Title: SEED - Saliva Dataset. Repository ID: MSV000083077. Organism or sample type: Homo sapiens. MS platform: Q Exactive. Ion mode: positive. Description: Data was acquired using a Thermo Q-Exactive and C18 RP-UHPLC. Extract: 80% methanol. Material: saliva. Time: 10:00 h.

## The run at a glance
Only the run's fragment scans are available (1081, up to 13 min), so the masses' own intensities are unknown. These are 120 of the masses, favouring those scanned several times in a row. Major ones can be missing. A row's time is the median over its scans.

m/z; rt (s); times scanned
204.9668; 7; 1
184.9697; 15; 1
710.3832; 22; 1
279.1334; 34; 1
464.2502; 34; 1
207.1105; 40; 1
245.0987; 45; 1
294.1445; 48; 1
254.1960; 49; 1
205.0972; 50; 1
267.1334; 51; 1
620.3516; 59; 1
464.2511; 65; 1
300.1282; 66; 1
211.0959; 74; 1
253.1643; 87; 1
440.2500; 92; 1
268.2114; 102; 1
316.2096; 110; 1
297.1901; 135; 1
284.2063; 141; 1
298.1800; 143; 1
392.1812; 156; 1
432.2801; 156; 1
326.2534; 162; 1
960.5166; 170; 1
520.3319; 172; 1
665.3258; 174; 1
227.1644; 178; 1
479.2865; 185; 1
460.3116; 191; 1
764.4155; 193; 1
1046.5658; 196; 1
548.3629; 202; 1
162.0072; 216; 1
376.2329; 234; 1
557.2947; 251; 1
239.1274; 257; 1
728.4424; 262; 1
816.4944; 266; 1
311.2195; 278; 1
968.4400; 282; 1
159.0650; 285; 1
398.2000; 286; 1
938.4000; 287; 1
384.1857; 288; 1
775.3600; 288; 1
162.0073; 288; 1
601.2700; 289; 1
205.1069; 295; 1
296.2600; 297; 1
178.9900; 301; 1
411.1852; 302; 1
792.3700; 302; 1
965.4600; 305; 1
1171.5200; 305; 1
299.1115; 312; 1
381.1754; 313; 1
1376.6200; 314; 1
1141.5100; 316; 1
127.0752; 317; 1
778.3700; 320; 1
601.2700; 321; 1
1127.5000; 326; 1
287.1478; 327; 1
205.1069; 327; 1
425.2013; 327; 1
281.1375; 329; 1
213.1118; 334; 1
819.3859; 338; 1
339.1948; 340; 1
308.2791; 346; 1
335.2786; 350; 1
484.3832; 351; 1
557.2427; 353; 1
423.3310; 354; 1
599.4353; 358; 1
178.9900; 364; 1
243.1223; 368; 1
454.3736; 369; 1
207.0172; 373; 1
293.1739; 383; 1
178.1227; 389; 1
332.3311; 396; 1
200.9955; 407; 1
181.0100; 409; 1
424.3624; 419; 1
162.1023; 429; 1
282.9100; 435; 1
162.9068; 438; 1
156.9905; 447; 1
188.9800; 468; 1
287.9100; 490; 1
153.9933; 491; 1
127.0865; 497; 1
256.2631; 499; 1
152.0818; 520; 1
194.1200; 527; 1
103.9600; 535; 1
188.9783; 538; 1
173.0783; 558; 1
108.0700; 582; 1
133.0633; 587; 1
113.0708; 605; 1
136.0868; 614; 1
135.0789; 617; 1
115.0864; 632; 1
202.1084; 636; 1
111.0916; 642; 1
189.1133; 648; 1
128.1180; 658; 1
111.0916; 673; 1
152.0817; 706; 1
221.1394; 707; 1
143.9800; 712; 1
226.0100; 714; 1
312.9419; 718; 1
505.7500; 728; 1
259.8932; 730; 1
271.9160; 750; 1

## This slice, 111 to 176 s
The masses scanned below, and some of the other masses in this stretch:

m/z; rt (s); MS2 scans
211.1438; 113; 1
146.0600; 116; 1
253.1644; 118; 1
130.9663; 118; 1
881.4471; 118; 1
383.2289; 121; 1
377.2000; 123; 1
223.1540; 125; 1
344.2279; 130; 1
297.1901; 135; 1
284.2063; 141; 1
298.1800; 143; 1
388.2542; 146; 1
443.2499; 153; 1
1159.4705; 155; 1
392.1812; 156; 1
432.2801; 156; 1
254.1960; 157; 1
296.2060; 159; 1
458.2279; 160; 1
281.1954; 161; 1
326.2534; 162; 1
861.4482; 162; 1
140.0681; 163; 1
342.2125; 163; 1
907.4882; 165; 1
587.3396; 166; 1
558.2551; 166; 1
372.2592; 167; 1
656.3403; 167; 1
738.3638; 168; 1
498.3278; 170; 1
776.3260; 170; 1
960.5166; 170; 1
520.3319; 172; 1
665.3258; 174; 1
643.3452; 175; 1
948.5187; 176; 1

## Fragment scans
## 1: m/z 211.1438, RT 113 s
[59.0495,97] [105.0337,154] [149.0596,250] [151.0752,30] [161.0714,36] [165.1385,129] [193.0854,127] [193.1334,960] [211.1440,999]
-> Likely formula C11H18N2O2 ([M+H]+, ion C11H19N2O2+).
Possible structures for C11H18N2O2 [M+H]+ (probability): 38% 8-(1H-imidazol-5-yl)octanoic acid, O=C(O)CCCCCCCc1cnc[nH]1; 62% other
Fragment ions: m/z 59.0495 C3H7O+; m/z 105.0337 C7H5O+; m/z 165.1385 C10H17N2+; m/z 193.1334 C11H17N2O+; m/z 211.1440 C11H19N2O2+ (precursor)

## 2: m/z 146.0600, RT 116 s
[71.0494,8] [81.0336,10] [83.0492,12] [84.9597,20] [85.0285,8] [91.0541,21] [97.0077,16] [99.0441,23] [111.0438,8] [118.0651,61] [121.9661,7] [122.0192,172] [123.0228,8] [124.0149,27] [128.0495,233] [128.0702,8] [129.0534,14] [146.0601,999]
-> Composition C9H8NO+; not identified further.
Fragment ions: m/z 81.0336 C5H5O+; m/z 91.0541 C7H7+; m/z 118.0651 C8H8N+; m/z 128.0495 C9H6N+; m/z 146.0601 C9H8NO+ (precursor)

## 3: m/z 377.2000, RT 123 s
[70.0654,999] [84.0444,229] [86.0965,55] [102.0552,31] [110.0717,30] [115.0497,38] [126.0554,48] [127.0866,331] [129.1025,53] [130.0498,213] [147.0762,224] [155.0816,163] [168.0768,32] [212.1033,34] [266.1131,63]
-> Low-mass fragments fit 147.0762 C5H11N2O3+, 130.0498 C5H8NO3+, 129.1025 C6H13N2O+, 86.0965 C5H12N+, 84.0444 C4H6NO+, 70.0654 C4H8N+. Commonly read as 84.0444 (glutamate or glutamine fragment), 70.0654 (proline immonium), though other structures fit.

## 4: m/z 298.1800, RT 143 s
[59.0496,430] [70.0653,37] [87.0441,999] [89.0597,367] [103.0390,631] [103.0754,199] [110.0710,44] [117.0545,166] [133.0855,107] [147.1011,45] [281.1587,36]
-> Low-mass fragments fit 89.0597 C4H9O2+, 87.0441 C4H7O2+, 59.0496 C3H7O+. Commonly read as 89.0597 (polyethylene glycol unit), though other structures fit.

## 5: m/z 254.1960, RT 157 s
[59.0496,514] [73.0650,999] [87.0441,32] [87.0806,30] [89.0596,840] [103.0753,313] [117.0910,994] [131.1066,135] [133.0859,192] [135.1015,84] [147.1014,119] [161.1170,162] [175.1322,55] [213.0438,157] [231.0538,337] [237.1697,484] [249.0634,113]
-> Likely formula C11H24O5 ([M+NH4]+, ion C11H28NO5+).
Fragment ions: m/z 59.0496 C3H7O+; m/z 73.0650 C4H9O+; m/z 89.0596 C4H9O2+; m/z 103.0753 C5H11O2+; m/z 117.0910 C6H13O2+; m/z 131.1066 C7H15O2+; m/z 133.0859 C6H13O3+; m/z 135.1015 C6H15O3+; m/z 161.1170 C8H17O3+; m/z 175.1322 C9H19O3+; m/z 237.1697 C11H25O5+

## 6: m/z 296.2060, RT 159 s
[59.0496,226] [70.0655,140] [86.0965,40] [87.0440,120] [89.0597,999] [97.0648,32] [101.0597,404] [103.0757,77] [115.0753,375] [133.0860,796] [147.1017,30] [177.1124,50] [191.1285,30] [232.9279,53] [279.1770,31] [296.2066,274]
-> Composition C13H30NO6+; not identified further.
Possible structures (probability): 8% 1,4,7,10,13,16-hexaoxacyclononadecane, C1COCCOCCOCCOCCOCCOC1 as [M+NH4]+; 6% NCCCOCCOCCOCCOCCOCCO as [M+H]+ (in silico); 3% 2-methyl-1,4,7,10,13,16-hexaoxacyclooctadecane, CC1COCCOCCOCCOCCOCCO1 as [M+NH4]+; 83% other
Fragment ions: m/z 59.0496 C3H7O+; m/z 70.0655 C4H8N+; m/z 87.0440 C4H7O2+; m/z 89.0597 C4H9O2+; m/z 101.0597 C5H9O2+; m/z 103.0757 C5H11O2+; m/z 115.0753 C6H11O2+; m/z 133.0860 C6H13O3+; m/z 177.1124 C8H17O4+; m/z 296.2066 C13H30NO6+ (precursor)

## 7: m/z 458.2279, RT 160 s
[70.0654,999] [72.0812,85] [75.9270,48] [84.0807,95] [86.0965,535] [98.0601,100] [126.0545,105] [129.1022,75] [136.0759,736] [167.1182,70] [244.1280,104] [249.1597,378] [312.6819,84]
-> Tentatively Tyr-Tyr-Leu, CC(C)CC(NC(=O)C(Cc1ccc(O)cc1)NC(=O)C(N)Cc1ccc(O)cc1)C(=O)O or a related isomer (C24H31N3O6, [M+H]+).
Fragment ions: m/z 70.0654 C4H8N+; m/z 72.0812 C4H10N+; m/z 84.0807 C5H10N+; m/z 86.0965 C5H12N+; m/z 98.0601 C5H8NO+; m/z 126.0545 C6H8NO2+; m/z 129.1022 C6H13N2O+; m/z 136.0759 C8H10NO+; m/z 167.1182 C9H15N2O+; m/z 244.1280 C10H18N3O4+; m/z 249.1597 C14H21N2O2+

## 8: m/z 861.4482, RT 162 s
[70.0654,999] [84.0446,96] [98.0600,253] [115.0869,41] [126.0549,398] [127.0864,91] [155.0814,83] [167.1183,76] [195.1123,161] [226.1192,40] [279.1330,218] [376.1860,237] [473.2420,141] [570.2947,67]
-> Likely formula C44H60N8O10 ([M+H]+, ion C44H61N8O10+).
Possible structures for C44H60N8O10 [M+H]+ (probability): 22% O=C(O)C(Cc1ccc(O)cc1)NC(=O)C1CCCN1C(=O)C1CCCN1C(=O)C1CCCN1C(=O)C1CCCN1C(=O)C1CCCN1C(=O)C1CCCN1C(=O)C1CCCN1 (in silico); 78% other
Fragment ions: m/z 70.0654 C4H8N+; m/z 84.0446 C4H6NO+; m/z 98.0600 C5H8NO+; m/z 115.0869 C5H11N2O+; m/z 126.0549 C6H8NO2+; m/z 127.0864 C6H11N2O+; m/z 155.0814 C7H11N2O2+; m/z 167.1183 C9H15N2O+; m/z 195.1123 C10H15N2O2+; m/z 279.1330 C14H19N2O4+

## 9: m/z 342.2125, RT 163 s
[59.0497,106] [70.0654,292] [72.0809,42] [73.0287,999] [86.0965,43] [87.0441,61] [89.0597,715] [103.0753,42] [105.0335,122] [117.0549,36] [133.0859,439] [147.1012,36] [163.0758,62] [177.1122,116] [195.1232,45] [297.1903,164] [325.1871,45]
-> Composition C14H32NO8+; not identified further.
Fragment ions: m/z 59.0497 C3H7O+; m/z 73.0287 C3H5O2+; m/z 87.0441 C4H7O2+; m/z 89.0597 C4H9O2+; m/z 103.0753 C5H11O2+; m/z 105.0335 C7H5O+; m/z 133.0859 C6H13O3+; m/z 163.0758 C10H11O2+; m/z 177.1122 C8H17O4+; m/z 195.1232 C8H19O5+; m/z 297.1903 C13H29O7+; m/z 325.1871 C14H29O8+

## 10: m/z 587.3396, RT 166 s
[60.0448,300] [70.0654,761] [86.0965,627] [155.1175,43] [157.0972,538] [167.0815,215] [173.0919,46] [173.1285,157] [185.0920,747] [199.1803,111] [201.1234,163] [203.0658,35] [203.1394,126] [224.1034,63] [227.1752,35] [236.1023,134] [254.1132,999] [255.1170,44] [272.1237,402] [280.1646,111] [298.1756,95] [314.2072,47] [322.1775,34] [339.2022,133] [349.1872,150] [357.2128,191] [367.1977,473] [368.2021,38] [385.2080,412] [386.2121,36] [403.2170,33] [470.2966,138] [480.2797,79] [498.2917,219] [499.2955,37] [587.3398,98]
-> Likely formula C26H46N6O9 ([M+H]+, ion C26H47N6O9+).
Fragment ions: m/z 60.0448 C2H6NO+; m/z 70.0654 C4H8N+; m/z 86.0965 C5H12N+; m/z 155.1175 C8H15N2O+; m/z 157.0972 C7H13N2O2+; m/z 167.0815 C8H11N2O2+; m/z 173.0919 C7H13N2O3+; m/z 173.1285 C8H17N2O2+; m/z 185.0920 C8H13N2O3+; m/z 199.1803 C11H23N2O+; m/z 201.1234 C9H17N2O3+; m/z 203.1394 C9H19N2O3+; m/z 224.1034 C10H14N3O3+; m/z 236.1023 C11H14N3O3+; m/z 254.1132 C11H16N3O4+; m/z 272.1237 C11H18N3O5+; m/z 280.1646 C14H22N3O3+; m/z 298.1756 C14H24N3O4+; m/z 314.2072 C15H28N3O4+; m/z 385.2080 C17H29N4O6+; m/z 470.2966 C22H40N5O6+; m/z 480.2797 C23H38N5O6+; m/z 498.2917 C23H40N5O7+; m/z 587.3398 C26H47N6O9+ (precursor)

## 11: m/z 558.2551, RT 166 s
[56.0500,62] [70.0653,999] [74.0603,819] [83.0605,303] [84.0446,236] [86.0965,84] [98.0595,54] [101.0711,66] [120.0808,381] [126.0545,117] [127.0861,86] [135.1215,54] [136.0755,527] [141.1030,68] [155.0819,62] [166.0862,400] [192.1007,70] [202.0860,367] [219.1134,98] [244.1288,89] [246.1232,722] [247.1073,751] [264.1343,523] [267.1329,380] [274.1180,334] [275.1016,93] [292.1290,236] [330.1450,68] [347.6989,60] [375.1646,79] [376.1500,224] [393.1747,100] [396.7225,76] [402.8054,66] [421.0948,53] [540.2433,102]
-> Likely formula C27H35N5O8 ([M+H]+, ion C27H36N5O8+). Likely class: Polypeptides.
Possible structures for C27H35N5O8 [M+H]+ (probability): 21% CC(O)C(NC(=O)C(Cc1ccc(O)cc1)NC(=O)C(N)CCC(N)=O)C(=O)NC(Cc1ccccc1)C(=O)O (in silico); 79% other
Fragment ions: m/z 56.0500 C3H6N+; m/z 70.0653 C4H8N+; m/z 74.0603 C3H8NO+; m/z 83.0605 C4H7N2+; m/z 84.0446 C4H6NO+; m/z 86.0965 C5H12N+; m/z 98.0595 C5H8NO+; m/z 101.0711 C4H9N2O+; m/z 120.0808 C8H10N+; m/z 126.0545 C6H8NO2+; m/z 127.0861 C6H11N2O+; m/z 136.0755 C8H10NO+; m/z 141.1030 C7H13N2O+; m/z 155.0819 C7H11N2O2+; m/z 166.0862 C9H12NO2+; m/z 202.0860 C12H12NO2+; m/z 219.1134 C12H15N2O2+; m/z 244.1288 C10H18N3O4+; m/z 246.1232 C13H16N3O2+; m/z 247.1073 C13H15N2O3+; m/z 264.1343 C13H18N3O3+; m/z 267.1329 C13H19N2O4+; m/z 274.1180 C14H16N3O3+; m/z 275.1016 C14H15N2O4+; m/z 292.1290 C14H18N3O4+; m/z 330.1450 C17H20N3O4+; m/z 375.1646 C18H23N4O5+; m/z 376.1500 C18H22N3O6+; m/z 393.1747 C18H25N4O6+; m/z 540.2433 C27H34N5O7+

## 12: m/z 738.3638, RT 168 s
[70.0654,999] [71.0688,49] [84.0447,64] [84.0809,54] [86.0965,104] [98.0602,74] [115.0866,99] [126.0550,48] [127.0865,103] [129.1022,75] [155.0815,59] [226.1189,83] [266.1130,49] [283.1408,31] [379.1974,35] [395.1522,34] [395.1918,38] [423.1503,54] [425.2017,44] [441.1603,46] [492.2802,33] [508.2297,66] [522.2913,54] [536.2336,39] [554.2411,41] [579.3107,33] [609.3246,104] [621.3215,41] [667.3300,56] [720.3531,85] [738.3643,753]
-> Likely formula C31H53N7O12 ([M+Na]+, ion C31H53N7NaO12+). Likely class: Polypeptides. This ion alone may not settle the call.
Fragment ions: m/z 70.0654 C4H8N+; m/z 84.0447 C4H6NO+; m/z 84.0809 C5H10N+; m/z 86.0965 C5H12N+; m/z 98.0602 C5H8NO+; m/z 115.0866 C5H11N2O+; m/z 126.0550 C6H8NO2+; m/z 127.0865 C6H11N2O+; m/z 129.1022 C6H13N2O+; m/z 155.0815 C7H11N2O2+; m/z 508.2297 C24H34N3O9+; m/z 720.3531 C31H51N7NaO11+; m/z 738.3643 C31H53N7NaO12+ (precursor)

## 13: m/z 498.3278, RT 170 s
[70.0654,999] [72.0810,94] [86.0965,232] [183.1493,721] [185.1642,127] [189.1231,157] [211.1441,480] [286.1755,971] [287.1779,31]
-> Likely formula C24H43N5O6 ([M+H]+, ion C24H44N5O6+).
Possible structures for C24H43N5O6 [M+H]+ (probability): 7% CC(C)CC(N)C(=O)NC(C(=O)N1CCCC1C(=O)NC(CC(C)C)C(=O)NCC(=O)O)C(C)C (in silico); 3% CCC(C)C(N)C(=O)NC(C(=O)N1CCCC1C(=O)NC(CC(C)C)C(=O)NCC(=O)O)C(C)C (in silico); 90% other
Fragment ions: m/z 70.0654 C4H8N+; m/z 72.0810 C4H10N+; m/z 86.0965 C5H12N+; m/z 183.1493 C10H19N2O+; m/z 185.1642 C10H21N2O+; m/z 189.1231 C8H17N2O3+; m/z 211.1441 C11H19N2O2+; m/z 286.1755 C13H24N3O4+

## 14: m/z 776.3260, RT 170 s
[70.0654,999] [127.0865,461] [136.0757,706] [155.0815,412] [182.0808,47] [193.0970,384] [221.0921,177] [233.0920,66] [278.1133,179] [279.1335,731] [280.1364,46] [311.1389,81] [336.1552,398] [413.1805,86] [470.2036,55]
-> Likely formula C38H45N7O11 ([M+H]+, ion C38H46N7O11+). Likely class: Polypeptides.
Possible structures for C38H45N7O11 [M+H]+ (probability): 18% NCC(=O)NC(Cc1ccc(O)cc1)C(=O)NCC(=O)NC(Cc1ccc(O)cc1)C(=O)NCC(=O)N1CCCC1C(=O)NC(Cc1ccc(O)cc1)C(=O)O (in silico); 82% other
Fragment ions: m/z 70.0654 C4H8N+; m/z 127.0865 C6H11N2O+; m/z 136.0757 C8H10NO+; m/z 155.0815 C7H11N2O2+; m/z 182.0808 C9H12NO3+; m/z 193.0970 C10H13N2O2+; m/z 221.0921 C11H13N2O3+; m/z 233.0920 C12H13N2O3+; m/z 279.1335 C14H19N2O4+; m/z 311.1389 C18H19N2O3+

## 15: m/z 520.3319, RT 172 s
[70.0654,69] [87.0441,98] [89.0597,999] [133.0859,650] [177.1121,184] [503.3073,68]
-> Composition C22H50NO12+; not identified further.
Fragment ions: m/z 87.0441 C4H7O2+; m/z 89.0597 C4H9O2+; m/z 133.0859 C6H13O3+; m/z 177.1121 C8H17O4+; m/z 503.3073 C22H47O12+

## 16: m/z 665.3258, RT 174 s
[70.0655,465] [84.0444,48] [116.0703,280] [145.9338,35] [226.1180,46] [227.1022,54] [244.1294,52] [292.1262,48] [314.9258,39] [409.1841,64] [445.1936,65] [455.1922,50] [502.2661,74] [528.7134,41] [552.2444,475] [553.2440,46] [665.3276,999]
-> Likely formula C32H46N6O8 ([M+Na]+, ion C32H46N6NaO8+). Likely class: Polypeptides.
Possible structures for C32H46N6O8 [M+Na]+ (probability): 9% CCC(C)C(NC(=O)C1CCCN1C(=O)CNC(=O)C1CCCN1C(=O)C1CCCN1C(=O)C(N)Cc1ccc(O)cc1)C(=O)O (in silico); 5% CC(C)CC(NC(=O)C1CCCN1C(=O)CNC(=O)C1CCCN1C(=O)C1CCCN1C(=O)C(N)Cc1ccc(O)cc1)C(=O)O (in silico); 86% other
Fragment ions: m/z 70.0655 C4H8N+; m/z 84.0444 C4H6NO+; m/z 116.0703 C5H10NO2+; m/z 226.1180 C10H16N3O3+; m/z 665.3276 C32H46N6NaO8+ (precursor)

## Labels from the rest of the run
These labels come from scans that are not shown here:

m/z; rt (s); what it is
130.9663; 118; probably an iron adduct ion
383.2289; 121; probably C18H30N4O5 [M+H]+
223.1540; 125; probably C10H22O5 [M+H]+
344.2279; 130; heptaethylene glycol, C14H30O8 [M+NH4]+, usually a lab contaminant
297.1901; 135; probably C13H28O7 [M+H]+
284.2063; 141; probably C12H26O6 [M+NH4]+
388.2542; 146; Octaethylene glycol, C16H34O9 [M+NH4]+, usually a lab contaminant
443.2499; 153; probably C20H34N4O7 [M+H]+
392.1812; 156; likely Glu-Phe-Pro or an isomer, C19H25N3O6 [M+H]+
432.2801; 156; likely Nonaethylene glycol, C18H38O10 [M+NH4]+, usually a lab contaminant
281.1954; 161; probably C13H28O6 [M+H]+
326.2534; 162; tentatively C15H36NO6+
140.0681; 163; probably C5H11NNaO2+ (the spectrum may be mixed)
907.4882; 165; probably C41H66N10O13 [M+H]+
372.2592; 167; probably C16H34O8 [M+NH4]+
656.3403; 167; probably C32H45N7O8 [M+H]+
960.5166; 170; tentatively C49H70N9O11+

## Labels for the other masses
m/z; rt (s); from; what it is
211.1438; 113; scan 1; probably C11H18N2O2 [M+H]+
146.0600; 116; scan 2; C9H8NO+
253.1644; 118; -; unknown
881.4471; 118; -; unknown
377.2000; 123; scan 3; unknown
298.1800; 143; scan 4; unknown
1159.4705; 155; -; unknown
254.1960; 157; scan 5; probably C11H24O5 [M+NH4]+
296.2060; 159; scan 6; C13H30NO6+
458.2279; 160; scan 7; tentatively Tyr-Tyr-Leu or an isomer, C24H31N3O6 [M+H]+
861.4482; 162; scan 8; probably C44H60N8O10 [M+H]+
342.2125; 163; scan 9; C14H32NO8+
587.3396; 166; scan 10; probably C26H46N6O9 [M+H]+
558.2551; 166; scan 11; probably C27H35N5O8 [M+H]+
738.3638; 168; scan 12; probably C31H53N7O12 [M+Na]+
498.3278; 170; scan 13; probably C24H43N5O6 [M+H]+
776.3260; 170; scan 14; probably C38H45N7O11 [M+H]+
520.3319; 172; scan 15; C22H50NO12+
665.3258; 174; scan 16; probably C32H46N6O8 [M+Na]+
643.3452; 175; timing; probably [M+H]+ of the molecule that gives 665.3258 (C32H46N6O8)
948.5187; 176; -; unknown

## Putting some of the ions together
- At 174 s, 2 masses probably come from one molecule, C32H46N6O8: 665.3258 [M+Na]+ and 643.3452 [M+H]+.